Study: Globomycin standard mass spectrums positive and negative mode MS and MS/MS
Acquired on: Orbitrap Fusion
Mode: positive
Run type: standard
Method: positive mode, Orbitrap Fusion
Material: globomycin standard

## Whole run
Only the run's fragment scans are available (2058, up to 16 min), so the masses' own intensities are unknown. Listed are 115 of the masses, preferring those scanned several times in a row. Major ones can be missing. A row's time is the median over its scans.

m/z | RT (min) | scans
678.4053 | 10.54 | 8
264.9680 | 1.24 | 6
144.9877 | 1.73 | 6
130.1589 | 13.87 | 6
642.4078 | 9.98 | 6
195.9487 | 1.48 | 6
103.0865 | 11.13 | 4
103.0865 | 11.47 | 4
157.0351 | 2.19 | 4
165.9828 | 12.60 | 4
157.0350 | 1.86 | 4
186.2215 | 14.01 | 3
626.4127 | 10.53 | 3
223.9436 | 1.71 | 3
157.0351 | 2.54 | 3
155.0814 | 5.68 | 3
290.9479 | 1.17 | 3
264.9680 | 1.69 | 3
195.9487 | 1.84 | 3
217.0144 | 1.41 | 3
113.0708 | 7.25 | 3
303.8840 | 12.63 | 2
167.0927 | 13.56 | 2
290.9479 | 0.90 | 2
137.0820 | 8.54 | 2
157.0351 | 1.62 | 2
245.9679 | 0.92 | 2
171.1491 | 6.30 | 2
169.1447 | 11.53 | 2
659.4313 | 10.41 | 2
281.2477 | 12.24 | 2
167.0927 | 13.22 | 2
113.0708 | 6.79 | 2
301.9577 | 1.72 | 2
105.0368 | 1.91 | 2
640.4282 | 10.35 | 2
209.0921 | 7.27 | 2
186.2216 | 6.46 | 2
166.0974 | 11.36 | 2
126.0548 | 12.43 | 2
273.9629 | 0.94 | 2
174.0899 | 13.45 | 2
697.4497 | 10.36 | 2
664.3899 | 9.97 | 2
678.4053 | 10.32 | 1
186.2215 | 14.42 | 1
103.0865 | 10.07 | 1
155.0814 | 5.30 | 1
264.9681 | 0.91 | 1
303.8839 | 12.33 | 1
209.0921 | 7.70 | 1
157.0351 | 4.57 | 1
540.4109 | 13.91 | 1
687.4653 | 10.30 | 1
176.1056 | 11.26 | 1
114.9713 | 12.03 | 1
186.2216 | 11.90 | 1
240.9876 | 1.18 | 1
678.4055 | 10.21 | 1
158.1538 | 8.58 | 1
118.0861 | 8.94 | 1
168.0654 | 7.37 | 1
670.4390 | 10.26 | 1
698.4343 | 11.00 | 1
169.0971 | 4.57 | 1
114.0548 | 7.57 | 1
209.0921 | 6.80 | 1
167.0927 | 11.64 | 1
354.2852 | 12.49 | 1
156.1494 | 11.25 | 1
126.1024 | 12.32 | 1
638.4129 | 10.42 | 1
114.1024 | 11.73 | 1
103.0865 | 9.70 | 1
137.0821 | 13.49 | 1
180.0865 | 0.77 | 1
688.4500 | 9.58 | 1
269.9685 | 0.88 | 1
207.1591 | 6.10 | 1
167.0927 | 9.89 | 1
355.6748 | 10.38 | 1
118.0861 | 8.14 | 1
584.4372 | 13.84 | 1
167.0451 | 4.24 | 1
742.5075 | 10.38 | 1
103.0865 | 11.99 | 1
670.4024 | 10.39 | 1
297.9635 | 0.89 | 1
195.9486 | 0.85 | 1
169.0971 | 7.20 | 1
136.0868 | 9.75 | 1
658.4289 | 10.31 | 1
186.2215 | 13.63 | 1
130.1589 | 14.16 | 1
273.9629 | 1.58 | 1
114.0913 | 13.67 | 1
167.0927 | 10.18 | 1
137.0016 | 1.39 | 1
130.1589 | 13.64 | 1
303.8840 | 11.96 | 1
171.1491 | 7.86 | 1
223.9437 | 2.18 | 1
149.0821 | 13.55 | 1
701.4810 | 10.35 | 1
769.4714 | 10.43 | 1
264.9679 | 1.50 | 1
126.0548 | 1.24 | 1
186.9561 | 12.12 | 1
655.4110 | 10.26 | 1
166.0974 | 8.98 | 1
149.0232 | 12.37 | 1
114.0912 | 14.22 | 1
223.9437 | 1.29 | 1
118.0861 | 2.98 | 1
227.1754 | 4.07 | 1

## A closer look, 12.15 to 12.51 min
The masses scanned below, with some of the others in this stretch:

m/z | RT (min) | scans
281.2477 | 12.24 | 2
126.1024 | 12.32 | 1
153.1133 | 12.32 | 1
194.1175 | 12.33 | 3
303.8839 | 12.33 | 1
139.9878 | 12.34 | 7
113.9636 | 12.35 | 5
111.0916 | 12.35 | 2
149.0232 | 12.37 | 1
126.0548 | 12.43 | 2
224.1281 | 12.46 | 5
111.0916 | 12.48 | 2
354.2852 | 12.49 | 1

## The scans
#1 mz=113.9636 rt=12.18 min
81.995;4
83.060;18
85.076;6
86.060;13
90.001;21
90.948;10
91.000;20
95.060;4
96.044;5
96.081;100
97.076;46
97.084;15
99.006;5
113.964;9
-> Not annotated.

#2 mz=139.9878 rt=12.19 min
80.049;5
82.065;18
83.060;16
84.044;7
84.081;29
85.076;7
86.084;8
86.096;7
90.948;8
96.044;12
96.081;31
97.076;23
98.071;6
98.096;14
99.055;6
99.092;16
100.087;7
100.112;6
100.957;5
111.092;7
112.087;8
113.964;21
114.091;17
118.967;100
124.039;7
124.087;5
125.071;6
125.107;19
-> Unknown.

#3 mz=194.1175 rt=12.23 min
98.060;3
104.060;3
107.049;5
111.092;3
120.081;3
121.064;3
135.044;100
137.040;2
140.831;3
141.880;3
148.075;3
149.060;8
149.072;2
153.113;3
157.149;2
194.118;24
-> The ion is C11H16NO2+. (p = 0.99)

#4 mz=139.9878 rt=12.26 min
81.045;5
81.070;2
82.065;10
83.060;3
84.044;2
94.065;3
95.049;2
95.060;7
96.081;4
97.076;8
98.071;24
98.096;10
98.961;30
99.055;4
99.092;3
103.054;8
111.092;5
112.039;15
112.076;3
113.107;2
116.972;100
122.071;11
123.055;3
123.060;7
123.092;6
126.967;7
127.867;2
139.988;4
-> Unassigned.

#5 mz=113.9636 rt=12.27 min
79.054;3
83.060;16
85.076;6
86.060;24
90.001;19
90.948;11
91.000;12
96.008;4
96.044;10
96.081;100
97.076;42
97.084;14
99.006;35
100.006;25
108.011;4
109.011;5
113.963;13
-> No confident match or formula.

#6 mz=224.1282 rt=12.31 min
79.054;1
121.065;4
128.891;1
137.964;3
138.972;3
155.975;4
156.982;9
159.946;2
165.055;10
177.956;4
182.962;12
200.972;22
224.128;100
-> Mass differences fit C3H9N to 165.055. Ion formula probably C12H18NO3+. This scan alone may not settle the call.

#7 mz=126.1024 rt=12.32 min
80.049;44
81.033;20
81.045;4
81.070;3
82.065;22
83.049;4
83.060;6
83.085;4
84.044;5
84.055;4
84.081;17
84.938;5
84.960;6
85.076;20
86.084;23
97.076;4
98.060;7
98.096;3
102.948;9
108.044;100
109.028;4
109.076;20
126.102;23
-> Mass differences fit NH3 to 109.076. Likely formula C6H11N3 ([M+H]+, ion C6H12N3+). (p = 0.86).
Chance of each structure for C6H11N3 [M+H]+: 23% 4-Methylhistamine, Cc1[nH]cnc1CCN; 9% 1-Methylhistamine, Cn1cnc(CCN)c1; 68% none of these

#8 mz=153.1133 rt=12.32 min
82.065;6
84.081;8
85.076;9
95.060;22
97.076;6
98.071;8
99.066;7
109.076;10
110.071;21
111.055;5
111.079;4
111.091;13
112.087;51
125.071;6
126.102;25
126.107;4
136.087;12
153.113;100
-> The ion is C7H13N4+. (p = 1.00)

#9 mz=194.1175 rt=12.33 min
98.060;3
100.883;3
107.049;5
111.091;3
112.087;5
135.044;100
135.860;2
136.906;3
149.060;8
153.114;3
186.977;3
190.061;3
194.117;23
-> The ion is C11H16NO2+. (p = 0.99)

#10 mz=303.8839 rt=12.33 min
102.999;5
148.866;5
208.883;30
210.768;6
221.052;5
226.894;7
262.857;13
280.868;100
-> Likely inorganic or metal-containing ion. (p = 0.65)

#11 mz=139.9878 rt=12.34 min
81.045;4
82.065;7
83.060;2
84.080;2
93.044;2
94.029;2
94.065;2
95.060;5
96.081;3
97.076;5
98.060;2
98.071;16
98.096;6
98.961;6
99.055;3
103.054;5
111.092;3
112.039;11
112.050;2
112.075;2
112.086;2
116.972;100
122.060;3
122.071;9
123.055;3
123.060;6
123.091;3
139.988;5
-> No annotation.

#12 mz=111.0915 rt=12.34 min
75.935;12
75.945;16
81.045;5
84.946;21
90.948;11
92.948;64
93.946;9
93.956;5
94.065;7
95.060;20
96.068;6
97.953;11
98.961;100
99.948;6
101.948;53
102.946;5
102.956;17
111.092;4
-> Ion formula probably C6H11N2+. Much of the strong signal is not assigned to this ion.

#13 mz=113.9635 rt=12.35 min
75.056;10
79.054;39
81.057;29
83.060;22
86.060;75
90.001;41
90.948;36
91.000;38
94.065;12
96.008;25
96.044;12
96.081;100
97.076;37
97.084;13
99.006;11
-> Not annotated.

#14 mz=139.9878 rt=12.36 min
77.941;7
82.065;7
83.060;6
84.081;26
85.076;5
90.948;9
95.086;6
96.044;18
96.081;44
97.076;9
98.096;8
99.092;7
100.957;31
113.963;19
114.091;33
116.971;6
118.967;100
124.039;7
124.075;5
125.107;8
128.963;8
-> Unassigned.

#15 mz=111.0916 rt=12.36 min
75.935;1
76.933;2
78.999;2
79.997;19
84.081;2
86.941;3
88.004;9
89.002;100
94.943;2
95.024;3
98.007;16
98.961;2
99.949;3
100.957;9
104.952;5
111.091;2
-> The ion is C6H11N2+. This scan alone may not settle the call. Much of the strong signal is not assigned to this ion.

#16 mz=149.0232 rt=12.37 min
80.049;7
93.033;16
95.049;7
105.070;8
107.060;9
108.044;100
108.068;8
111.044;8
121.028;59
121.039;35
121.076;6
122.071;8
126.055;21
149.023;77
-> Mass differences fit CO to 121.028. The ion is C8H5O3+. Possibly formed in the source.

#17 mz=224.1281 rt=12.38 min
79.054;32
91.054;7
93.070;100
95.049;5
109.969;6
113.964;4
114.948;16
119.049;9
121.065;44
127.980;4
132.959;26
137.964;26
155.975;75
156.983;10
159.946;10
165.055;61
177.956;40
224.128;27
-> Mass differences fit C3H9N to 165.055. Ion formula probably C12H18NO3+. (p = 0.82)

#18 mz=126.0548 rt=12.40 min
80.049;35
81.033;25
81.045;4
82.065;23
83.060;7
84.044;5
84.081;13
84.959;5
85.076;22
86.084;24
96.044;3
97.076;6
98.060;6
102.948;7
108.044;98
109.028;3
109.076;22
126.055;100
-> Likely formula C6H7NO2 ([M+H]+, ion C6H8NO2+). (p = 0.92).
Chance of each structure for C6H7NO2 [M+H]+: 8% 4-Aminocatechol, Nc1ccc(O)c(O)c1; 4% 4-iminocyclohexa-1,5-diene-1,3-diol, N=C1C=CC(O)=CC1O; 88% none of these

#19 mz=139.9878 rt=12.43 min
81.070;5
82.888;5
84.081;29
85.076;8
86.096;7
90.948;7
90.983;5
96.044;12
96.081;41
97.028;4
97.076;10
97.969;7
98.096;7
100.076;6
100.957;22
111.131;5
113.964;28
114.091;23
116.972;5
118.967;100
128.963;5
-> Unknown.

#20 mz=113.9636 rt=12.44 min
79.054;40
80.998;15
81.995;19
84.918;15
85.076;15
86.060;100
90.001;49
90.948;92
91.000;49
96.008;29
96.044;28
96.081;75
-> No annotation.

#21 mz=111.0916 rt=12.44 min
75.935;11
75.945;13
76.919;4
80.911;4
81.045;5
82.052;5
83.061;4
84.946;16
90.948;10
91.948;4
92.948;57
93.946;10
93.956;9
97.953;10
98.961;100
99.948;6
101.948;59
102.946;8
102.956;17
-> Ion formula probably C6H11N2+. Much of the strong signal is not assigned to this ion.

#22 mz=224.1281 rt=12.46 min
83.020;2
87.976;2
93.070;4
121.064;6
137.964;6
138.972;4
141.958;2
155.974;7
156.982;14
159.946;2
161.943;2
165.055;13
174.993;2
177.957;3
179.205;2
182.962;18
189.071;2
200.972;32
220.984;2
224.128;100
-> Mass differences fit C3H9N to 165.055. Ion formula probably C12H18NO3+.

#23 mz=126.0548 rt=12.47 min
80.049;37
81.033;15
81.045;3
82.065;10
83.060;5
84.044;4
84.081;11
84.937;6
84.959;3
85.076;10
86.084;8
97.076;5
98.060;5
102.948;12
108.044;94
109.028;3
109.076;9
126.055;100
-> Likely formula C6H7NO2 ([M+H]+, ion C6H8NO2+). (p = 0.93).
Chance of each structure for C6H7NO2 [M+H]+: 8% 4-Aminocatechol, Nc1ccc(O)c(O)c1; 4% 4-iminocyclohexa-1,5-diene-1,3-diol, N=C1C=CC(O)=CC1O; 88% none of these

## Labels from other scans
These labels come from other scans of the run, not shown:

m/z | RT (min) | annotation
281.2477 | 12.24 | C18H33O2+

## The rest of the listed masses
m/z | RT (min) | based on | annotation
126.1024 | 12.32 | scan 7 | probably C6H11N3 [M+H]+
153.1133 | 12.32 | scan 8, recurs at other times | C7H13N4+ (perhaps background, or a peak's tail)
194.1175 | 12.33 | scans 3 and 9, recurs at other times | C11H16NO2+ (perhaps background, or a peak's tail)
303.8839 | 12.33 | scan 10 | probably an inorganic or metal-containing ion
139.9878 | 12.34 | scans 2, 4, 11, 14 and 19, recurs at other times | no label (perhaps background, or a peak's tail)
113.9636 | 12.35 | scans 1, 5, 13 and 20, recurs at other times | no label (perhaps background, or a peak's tail)
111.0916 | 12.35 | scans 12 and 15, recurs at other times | tentatively C6H11N2+ (the spectrum may be mixed) (perhaps background, or a peak's tail)
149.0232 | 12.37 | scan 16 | probably C8H5O3+
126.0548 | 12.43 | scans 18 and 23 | probably C6H7NO2 [M+H]+
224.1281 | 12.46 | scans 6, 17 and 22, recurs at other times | tentatively C12H18NO3+ (perhaps background, or a peak's tail)
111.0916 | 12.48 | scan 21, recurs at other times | tentatively C6H11N2+ (the spectrum may be mixed) (perhaps background, or a peak's tail)
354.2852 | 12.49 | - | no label